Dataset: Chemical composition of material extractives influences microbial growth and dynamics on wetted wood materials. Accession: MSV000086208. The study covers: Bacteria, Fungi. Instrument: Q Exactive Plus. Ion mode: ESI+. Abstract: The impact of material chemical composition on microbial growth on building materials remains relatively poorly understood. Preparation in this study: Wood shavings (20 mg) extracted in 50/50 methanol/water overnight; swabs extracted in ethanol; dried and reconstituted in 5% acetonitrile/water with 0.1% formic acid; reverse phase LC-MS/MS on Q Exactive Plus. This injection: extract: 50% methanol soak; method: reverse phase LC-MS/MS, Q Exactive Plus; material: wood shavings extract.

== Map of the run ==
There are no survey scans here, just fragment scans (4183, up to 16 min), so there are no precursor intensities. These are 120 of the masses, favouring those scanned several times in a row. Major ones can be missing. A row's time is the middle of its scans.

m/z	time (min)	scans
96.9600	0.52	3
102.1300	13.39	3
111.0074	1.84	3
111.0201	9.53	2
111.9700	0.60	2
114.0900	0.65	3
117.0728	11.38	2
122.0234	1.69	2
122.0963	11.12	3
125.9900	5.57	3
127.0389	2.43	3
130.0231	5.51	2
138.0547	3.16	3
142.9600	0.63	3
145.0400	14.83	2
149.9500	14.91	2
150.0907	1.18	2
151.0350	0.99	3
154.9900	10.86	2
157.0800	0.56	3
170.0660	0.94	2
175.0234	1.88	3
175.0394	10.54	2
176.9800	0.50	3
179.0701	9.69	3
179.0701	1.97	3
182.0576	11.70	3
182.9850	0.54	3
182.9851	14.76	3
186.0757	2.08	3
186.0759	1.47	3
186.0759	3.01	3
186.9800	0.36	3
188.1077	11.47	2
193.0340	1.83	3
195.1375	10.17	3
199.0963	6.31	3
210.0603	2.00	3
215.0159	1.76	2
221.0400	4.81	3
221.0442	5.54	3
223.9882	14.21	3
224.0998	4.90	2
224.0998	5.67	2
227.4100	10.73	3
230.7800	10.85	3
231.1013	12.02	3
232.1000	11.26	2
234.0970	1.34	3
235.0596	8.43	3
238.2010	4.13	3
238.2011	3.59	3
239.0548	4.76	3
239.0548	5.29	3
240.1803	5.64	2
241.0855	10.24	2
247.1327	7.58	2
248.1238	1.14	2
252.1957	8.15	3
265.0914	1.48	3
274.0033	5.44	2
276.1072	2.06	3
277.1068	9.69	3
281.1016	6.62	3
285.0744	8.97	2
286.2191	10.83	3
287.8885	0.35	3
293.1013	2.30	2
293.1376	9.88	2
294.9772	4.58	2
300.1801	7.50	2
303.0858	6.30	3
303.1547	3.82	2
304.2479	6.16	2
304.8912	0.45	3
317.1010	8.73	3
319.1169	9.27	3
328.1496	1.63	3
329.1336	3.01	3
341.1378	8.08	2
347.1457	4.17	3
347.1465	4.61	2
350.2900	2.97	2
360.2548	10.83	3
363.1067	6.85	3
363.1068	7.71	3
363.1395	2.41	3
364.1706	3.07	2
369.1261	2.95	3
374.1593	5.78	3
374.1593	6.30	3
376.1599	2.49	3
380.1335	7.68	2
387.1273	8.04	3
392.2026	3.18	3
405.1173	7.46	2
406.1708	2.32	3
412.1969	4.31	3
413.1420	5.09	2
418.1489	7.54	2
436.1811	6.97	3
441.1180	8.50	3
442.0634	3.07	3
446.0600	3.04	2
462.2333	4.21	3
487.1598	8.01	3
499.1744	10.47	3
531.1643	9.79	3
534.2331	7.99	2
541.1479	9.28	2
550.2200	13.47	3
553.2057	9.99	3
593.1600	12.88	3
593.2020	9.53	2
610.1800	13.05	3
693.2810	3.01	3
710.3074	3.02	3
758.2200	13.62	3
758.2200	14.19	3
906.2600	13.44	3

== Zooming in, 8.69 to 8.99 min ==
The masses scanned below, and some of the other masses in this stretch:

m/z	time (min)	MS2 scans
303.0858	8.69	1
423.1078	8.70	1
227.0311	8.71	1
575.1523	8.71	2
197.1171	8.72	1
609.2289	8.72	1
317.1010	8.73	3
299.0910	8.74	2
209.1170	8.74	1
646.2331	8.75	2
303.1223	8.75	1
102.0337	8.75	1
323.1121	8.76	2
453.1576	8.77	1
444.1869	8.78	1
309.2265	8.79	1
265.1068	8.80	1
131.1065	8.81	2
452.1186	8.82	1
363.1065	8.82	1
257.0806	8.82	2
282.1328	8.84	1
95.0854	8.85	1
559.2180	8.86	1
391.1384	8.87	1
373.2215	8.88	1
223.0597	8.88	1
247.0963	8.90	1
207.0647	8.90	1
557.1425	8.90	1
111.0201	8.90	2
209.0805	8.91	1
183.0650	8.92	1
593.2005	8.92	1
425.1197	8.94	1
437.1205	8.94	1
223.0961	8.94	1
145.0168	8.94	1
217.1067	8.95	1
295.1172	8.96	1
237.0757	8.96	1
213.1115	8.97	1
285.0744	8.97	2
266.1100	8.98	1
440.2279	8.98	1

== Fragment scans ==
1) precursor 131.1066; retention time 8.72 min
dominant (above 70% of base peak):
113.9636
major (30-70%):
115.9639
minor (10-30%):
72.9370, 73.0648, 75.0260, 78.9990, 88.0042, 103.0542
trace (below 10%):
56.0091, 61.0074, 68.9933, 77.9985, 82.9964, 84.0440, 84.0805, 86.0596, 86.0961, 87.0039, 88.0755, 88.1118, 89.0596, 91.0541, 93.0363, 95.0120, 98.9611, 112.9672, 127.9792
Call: Ion C7H15O2+, likely [M+H]+ of C7H14O2; structure open. Much of the strong signal is not assigned to this ion.

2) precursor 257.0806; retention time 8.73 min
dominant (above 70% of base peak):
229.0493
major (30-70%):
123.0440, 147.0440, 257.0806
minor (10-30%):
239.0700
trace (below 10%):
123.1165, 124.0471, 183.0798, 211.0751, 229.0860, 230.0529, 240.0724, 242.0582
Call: Ion C15H13O4+, likely [M+H]+ of C15H12O4; structure open. Estimated probability 0.78.
Peak formulas, by exact mass:
257.0806 = C15H13O4+ precursor
239.0700 = C15H11O3+ (H2O lost)
229.0860 = C14H13O3+ (CO lost)
229.0493 = C13H9O4+ (C2H4 lost)
211.0751 = C14H11O2+ (CH2O2 lost)
147.0440 = C9H7O2+
123.0440 = C7H7O2+

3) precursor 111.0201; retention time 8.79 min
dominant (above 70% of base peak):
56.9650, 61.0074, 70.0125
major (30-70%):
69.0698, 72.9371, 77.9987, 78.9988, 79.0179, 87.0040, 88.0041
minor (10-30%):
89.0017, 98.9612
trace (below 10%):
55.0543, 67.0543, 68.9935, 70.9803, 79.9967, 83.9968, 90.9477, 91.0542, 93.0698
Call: No formula scored well. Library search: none.

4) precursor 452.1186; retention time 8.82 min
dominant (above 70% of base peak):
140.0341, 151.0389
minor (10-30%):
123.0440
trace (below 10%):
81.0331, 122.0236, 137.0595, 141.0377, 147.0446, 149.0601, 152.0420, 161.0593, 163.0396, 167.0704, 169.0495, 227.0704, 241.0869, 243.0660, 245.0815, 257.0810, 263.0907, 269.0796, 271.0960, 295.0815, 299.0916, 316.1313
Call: Candidate ion formulas, none certain: C20H22NO11+, score 0.51. If right, neutral C20H18O11, [M+NH4]+. Assuming C20H22NO11+: assigned product ions: 295.0815 C14H15O7+, 257.0810 C15H13O4+, 227.0704 C14H11O3+, 169.0495 C8H9O4+, 151.0389 C8H7O3+, 137.0595 C8H9O2+, 123.0440 C7H7O2+. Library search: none.

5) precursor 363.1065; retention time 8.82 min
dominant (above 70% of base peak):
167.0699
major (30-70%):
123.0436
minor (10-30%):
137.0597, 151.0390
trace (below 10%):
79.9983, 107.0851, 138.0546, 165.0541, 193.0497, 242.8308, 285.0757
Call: Ion C18H19O8+, likely [M+H]+ of C18H18O8; structure open. Estimated probability 0.94.
Peak formulas, by exact mass:
285.0757 = C16H13O5+ (C2H6O3 lost)
193.0497 = C10H9O4+
167.0699 = C9H11O3+
165.0541 = C9H9O3+
151.0390 = C8H7O3+
137.0597 = C8H9O2+
123.0436 = C7H7O2+
107.0851 = C8H11+

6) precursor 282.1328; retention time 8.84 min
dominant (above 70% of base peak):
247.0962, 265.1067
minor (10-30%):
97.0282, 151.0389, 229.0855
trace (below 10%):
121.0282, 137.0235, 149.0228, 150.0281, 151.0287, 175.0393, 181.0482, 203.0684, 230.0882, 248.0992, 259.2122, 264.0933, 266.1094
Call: Best ion formula, uncertain: C14H20NO5+. Estimated probability 0.88.
Peak formulas, by exact mass:
265.1067 = C14H17O5+ (NH3 lost)
247.0962 = C14H15O4+ (H2O + NH3 lost)
229.0855 = C14H13O3+ (2 H2O + NH3 lost)
151.0389 = C8H7O3+
121.0282 = C7H5O2+
97.0282 = C5H5O2+

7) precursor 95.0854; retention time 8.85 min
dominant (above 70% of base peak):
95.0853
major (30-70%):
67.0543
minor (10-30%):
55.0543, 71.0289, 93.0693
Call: The ion is C7H11+. Estimated probability 0.99.
Peak formulas, by exact mass:
95.0853 = C7H11+ precursor
67.0543 = C5H7+ (C2H4 lost)
55.0543 = C4H7+ (C3H4 lost)

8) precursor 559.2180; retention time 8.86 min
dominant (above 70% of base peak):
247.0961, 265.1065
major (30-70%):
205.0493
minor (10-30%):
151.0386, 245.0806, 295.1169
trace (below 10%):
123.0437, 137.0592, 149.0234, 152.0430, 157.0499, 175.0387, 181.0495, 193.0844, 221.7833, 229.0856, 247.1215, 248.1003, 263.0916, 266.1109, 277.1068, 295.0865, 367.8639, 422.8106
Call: Best ion formula, uncertain: C29H35O11+. This scan alone may not settle the call. Estimated probability 0.69.
Peak formulas, by exact mass:
295.1169 = C15H19O6+
265.1065 = C14H17O5+
247.0961 = C14H15O4+
245.0806 = C14H13O4+
229.0856 = C14H13O3+
205.0493 = C11H9O4+
151.0386 = C8H7O3+
149.0234 = C8H5O3+
137.0592 = C8H9O2+
123.0437 = C7H7O2+

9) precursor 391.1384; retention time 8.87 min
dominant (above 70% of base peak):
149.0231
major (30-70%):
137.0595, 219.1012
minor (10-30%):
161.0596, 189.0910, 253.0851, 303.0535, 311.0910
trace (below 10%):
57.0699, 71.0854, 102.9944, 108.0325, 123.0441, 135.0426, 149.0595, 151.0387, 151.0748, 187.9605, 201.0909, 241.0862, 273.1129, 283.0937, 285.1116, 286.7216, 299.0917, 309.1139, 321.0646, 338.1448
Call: Ion C20H23O8+, likely [M+H]+ of C20H22O8; structure open. Estimated probability 0.83.
Peak formulas, by exact mass:
311.0910 = C18H15O5+
285.1116 = C17H17O4+
273.1129 = C16H17O4+
253.0851 = C16H13O3+
241.0862 = C15H13O3+
219.1012 = C13H15O3+
189.0910 = C12H13O2+
161.0596 = C10H9O2+
151.0387 = C8H7O3+
149.0595 = C9H9O2+
149.0231 = C8H5O3+
137.0595 = C8H9O2+

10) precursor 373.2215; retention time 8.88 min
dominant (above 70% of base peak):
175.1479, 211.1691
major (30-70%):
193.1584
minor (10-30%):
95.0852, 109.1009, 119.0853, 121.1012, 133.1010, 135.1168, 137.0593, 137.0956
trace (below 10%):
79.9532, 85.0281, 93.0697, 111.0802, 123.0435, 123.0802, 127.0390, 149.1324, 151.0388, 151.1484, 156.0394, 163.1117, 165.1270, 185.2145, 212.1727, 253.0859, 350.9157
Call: Ion C19H33O7+, likely [M+H]+ of C19H32O7; structure open. Estimated probability 0.95. Class: Fatty Acyls.
Peak formulas, by exact mass:
211.1691 = C13H23O2+
193.1584 = C13H21O+
175.1479 = C13H19+
165.1270 = C11H17O+
163.1117 = C11H15O+
151.1484 = C11H19+
151.0388 = C8H7O3+
149.1324 = C11H17+
137.0956 = C9H13O+
137.0593 = C8H9O2+
135.1168 = C10H15+
133.1010 = C10H13+
127.0390 = C6H7O3+
123.0802 = C8H11O+
123.0435 = C7H7O2+
121.1012 = C9H13+
119.0853 = C9H11+
111.0802 = C7H11O+
109.1009 = C8H13+
95.0852 = C7H11+
85.0281 = C4H5O2+

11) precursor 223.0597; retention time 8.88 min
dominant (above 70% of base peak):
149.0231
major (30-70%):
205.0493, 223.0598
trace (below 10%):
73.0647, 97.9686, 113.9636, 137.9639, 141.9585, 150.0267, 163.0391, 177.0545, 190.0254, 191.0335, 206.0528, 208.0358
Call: Ion C11H11O5+, likely [M+H]+ of C11H10O5; structure open. Estimated probability 0.92.
Peak formulas, by exact mass:
223.0598 = C11H11O5+ precursor
205.0493 = C11H9O4+ (H2O lost)
177.0545 = C10H9O3+ (CH2O2 lost)
149.0231 = C8H5O3+ (C3H6O2 lost)
Ranked candidates for C11H10O5 [M+H]+:
ethyl 2-(1,3-benzodioxol-5-yl)-2-oxoacetate, CCOC(=O)C(=O)c1ccc2c(c1)OCO2 (0.05)
2-(2-oxopropoxycarbonyl)benzoic acid, CC(=O)COC(=O)c1ccccc1C(=O)O (0.04)
2-(oxiran-2-ylmethoxycarbonyl)benzoic acid, O=C(O)c1ccccc1C(=O)OCC1CO1 (0.03)
something else (0.88)

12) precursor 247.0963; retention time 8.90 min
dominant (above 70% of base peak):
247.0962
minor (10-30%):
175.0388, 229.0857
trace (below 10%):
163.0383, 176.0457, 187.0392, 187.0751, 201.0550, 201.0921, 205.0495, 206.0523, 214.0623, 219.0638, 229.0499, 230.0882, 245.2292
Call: The ion is C14H15O4+. Estimated probability 1.00. Class: Coumarins and derivatives.
Peak formulas, by exact mass:
247.0962 = C14H15O4+ precursor
229.0857 = C14H13O3+ (H2O lost)
205.0495 = C11H9O4+ (C3H6 lost)
175.0388 = C10H7O3+ (C4H8O lost)

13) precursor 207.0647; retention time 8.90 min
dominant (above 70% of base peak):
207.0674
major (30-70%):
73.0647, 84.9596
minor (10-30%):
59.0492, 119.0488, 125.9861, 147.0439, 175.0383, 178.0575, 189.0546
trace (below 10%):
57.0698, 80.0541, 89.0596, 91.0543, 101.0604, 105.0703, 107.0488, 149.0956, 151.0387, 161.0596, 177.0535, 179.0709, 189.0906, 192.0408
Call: Neutral losses: H2O to 189.0546, CO to 179.0709, CH4O to 175.0383, C2H4O2 to 147.0439. Low-mass fragments fit 91.0543 C7H7+, 59.0492 C3H7O+. No formula scored well. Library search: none.

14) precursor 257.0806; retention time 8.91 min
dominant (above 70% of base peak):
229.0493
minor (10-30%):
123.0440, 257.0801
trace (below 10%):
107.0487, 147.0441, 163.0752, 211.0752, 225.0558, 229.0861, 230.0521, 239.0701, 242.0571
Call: The ion is C15H13O4+. Estimated probability 0.96.
Peak formulas, by exact mass:
257.0801 = C15H13O4+ precursor
239.0701 = C15H11O3+ (H2O lost)
229.0493 = C13H9O4+ (C2H4 lost)
211.0752 = C14H11O2+ (CH2O2 lost)
147.0441 = C9H7O2+
123.0440 = C7H7O2+

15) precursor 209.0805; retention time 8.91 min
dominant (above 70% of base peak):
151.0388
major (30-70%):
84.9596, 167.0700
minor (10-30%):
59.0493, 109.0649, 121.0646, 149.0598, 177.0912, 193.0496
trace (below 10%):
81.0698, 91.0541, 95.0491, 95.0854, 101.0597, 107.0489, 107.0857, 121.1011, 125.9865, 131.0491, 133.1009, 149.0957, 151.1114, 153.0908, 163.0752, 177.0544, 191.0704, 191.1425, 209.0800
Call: Ion C11H13O4+, likely [M+H]+ of C11H12O4; structure open. Estimated probability 0.72.
Peak formulas, by exact mass:
209.0800 = C11H13O4+ precursor
193.0496 = C10H9O4+ (CH4 lost)
191.0704 = C11H11O3+ (H2O lost)
177.0544 = C10H9O3+ (CH4O lost)
167.0700 = C9H11O3+ (C2H2O lost)
163.0752 = C10H11O2+ (CH2O2 lost)
153.0908 = C9H13O2+ (C2O2 lost)
151.0388 = C8H7O3+ (C3H6O lost)
149.0598 = C9H9O2+ (C2H4O2 lost)
131.0491 = C9H7O+ (C2H6O3 lost)
121.0646 = C8H9O+ (C3H4O3 lost)
109.0649 = C7H9O+
107.0489 = C7H7O+
95.0854 = C7H11+
95.0491 = C6H7O+
59.0493 = C3H7O+

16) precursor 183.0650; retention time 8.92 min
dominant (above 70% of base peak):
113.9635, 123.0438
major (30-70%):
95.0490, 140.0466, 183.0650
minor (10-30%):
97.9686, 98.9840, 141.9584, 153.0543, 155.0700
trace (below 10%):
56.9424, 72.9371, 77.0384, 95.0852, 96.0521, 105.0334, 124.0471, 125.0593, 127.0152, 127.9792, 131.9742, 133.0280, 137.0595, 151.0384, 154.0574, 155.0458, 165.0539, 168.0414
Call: Ion C9H11O4+, likely [M+H]+ of C9H10O4; structure open. Estimated probability 0.98.
Peak formulas, by exact mass:
183.0650 = C9H11O4+ precursor
155.0700 = C8H11O3+ (CO lost)
153.0543 = C8H9O3+ (CH2O lost)
137.0595 = C8H9O2+ (CH2O2 lost)
123.0438 = C7H7O2+ (C2H4O2 lost)
95.0490 = C6H7O+ (C3H4O3 lost)
77.0384 = C6H5+
Ranked candidates for C9H10O4 [M+H]+:
Syringaldehyde, COc1cc(C=O)cc(OC)c1O (0.32)
something else (0.68)

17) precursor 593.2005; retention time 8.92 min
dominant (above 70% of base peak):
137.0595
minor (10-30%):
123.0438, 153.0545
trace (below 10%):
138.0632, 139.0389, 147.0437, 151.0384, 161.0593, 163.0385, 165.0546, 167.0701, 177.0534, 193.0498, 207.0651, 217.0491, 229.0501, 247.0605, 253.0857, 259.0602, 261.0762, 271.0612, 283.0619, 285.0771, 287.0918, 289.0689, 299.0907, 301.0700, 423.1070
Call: The ion is C32H33O11+. Estimated probability 0.96.
Peak formulas, by exact mass:
299.0907 = C17H15O5+
287.0918 = C16H15O5+
259.0602 = C14H11O5+
167.0701 = C9H11O3+
165.0546 = C9H9O3+
163.0385 = C9H7O3+
153.0545 = C8H9O3+
151.0384 = C8H7O3+
147.0437 = C9H7O2+
139.0389 = C7H7O3+
137.0595 = C8H9O2+
123.0438 = C7H7O2+

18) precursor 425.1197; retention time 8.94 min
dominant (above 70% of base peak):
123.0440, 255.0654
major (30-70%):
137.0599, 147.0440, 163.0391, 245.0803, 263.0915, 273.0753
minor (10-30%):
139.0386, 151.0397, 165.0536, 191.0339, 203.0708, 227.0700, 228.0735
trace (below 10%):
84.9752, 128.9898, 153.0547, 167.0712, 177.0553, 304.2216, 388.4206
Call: Candidate ion formulas, none certain: C18H21N2O10+, score 0.25. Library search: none.

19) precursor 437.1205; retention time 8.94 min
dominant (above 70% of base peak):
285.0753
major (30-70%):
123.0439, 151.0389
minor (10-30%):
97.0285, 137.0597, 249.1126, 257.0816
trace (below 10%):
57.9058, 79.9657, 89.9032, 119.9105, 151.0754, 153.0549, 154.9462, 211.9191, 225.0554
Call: Candidate ion formulas, none certain: C22H22NaO8+, score 0.41; C17H26O11P+, score 0.25; C24H21O8+, score 0.13. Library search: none.

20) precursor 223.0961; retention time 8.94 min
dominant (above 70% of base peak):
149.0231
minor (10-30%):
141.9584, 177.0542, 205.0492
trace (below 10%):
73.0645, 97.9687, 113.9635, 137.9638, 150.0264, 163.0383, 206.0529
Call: Tentatively Diethyl phthalate, CCOC(=O)c1ccccc1C(=O)OCC (C12H14O4, [M+H]+). Estimated probability 0.57. Class: Benzene and substituted derivatives.
Peak formulas, by exact mass:
177.0542 = C10H9O3+ (C2H6O lost)
149.0231 = C8H5O3+ (C4H10O lost)
Ranked candidates for C12H14O4 [M+H]+:
Diethyl phthalate, CCOC(=O)c1ccccc1C(=O)OCC (0.57)
something else (0.43)

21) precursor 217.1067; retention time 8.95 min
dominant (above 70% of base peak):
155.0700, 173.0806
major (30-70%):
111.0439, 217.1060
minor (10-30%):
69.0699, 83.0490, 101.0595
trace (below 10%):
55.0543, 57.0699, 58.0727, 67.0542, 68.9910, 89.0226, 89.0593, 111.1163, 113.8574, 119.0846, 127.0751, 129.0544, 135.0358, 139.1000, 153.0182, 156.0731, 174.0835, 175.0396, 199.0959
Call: Tentatively Lactone G (AA-DEG), O=C1CCCCC(=O)OCCOCCO1 (C10H16O5, [M+H]+). Estimated probability 0.61.
Peak formulas, by exact mass:
217.1060 = C10H17O5+ precursor
199.0959 = C10H15O4+ (H2O lost)
173.0806 = C8H13O4+ (C2H4O lost)
155.0700 = C8H11O3+ (C2H6O2 lost)
111.1163 = C8H15+
111.0439 = C6H7O2+
101.0595 = C5H9O2+
89.0593 = C4H9O2+
83.0490 = C5H7O+
69.0699 = C5H9+
55.0543 = C4H7+
Ranked candidates for C10H16O5 [M+H]+:
Lactone G (AA-DEG), O=C1CCCCC(=O)OCCOCCO1 (0.61)
something else (0.39)

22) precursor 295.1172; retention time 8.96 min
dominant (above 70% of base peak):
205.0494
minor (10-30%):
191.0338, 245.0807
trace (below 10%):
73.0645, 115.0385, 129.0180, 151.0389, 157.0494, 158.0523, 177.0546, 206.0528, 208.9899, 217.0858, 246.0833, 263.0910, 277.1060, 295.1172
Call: Ion C15H19O6+, likely [M+H]+ of C15H18O6; structure open. Estimated probability 0.97. Class: Coumarins and derivatives.
Peak formulas, by exact mass:
295.1172 = C15H19O6+ precursor
245.0807 = C14H13O4+
217.0858 = C13H13O3+ (C2H6O3 lost)
205.0494 = C11H9O4+ (C4H10O2 lost)
191.0338 = C10H7O4+
157.0494 = C7H9O4+

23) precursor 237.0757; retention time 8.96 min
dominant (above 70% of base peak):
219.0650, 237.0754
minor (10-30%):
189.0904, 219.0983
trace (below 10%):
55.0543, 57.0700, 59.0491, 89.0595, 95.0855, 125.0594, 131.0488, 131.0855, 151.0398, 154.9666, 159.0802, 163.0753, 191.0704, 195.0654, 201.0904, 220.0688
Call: Ion C12H13O5+, likely [M+H]+ of C12H12O5; structure open. Estimated probability 0.96.
Peak formulas, by exact mass:
237.0754 = C12H13O5+ precursor
219.0650 = C12H11O4+ (H2O lost)
191.0704 = C11H11O3+ (CH2O2 lost)
89.0595 = C4H9O2+

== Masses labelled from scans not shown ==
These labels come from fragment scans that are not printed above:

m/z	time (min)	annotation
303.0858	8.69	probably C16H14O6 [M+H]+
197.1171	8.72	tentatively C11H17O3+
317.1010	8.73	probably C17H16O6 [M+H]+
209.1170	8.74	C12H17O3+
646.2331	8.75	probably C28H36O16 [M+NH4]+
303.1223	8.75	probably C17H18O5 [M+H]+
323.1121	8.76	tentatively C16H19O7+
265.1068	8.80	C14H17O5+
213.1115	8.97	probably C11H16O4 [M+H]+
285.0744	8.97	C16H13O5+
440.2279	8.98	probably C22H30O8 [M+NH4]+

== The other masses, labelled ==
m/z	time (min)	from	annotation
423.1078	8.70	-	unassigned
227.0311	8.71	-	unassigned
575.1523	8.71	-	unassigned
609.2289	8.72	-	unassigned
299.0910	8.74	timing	probably [M+H-H2O]+ of the molecule that gives 317.1010 (C17H16O6)
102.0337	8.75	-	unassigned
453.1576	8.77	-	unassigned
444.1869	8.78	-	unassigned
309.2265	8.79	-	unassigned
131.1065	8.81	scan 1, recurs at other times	probably C7H14O2 [M+H]+ (the spectrum may be mixed) (perhaps background, or a peak's tail)
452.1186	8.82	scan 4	unassigned
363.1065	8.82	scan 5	probably C18H18O8 [M+H]+
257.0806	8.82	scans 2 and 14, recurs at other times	probably C15H12O4 [M+H]+ (perhaps background, or a peak's tail)
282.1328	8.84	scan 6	tentatively C14H20NO5+
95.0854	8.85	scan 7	C7H11+
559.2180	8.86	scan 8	tentatively C29H35O11+
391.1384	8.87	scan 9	probably C20H22O8 [M+H]+
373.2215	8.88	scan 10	probably C19H32O7 [M+H]+
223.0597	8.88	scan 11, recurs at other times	probably C11H10O5 [M+H]+ (perhaps background, or a peak's tail)
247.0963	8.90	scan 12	C14H15O4+
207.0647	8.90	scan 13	unassigned
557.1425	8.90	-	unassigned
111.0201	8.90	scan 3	unassigned
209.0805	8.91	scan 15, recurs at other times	probably C11H12O4 [M+H]+ (perhaps background, or a peak's tail)
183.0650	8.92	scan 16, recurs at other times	probably C9H10O4 [M+H]+ (perhaps background, or a peak's tail)
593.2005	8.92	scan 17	C32H33O11+
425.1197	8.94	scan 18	unassigned
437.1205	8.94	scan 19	unassigned
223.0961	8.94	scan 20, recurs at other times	tentatively Diethyl phthalate, C12H14O4 [M+H]+, usually a lab contaminant (perhaps background, or a peak's tail)
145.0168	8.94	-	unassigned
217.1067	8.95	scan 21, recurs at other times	tentatively Lactone G (AA-DEG), C10H16O5 [M+H]+, usually a lab contaminant (perhaps background, or a peak's tail)
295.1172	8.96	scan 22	probably C15H18O6 [M+H]+
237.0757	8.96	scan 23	probably C12H12O5 [M+H]+
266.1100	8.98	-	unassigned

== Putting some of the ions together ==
- At 8.73 min, 2 masses probably come from one molecule, C17H16O6: 317.1010 [M+H]+ and 299.0910 [M+H-H2O]+.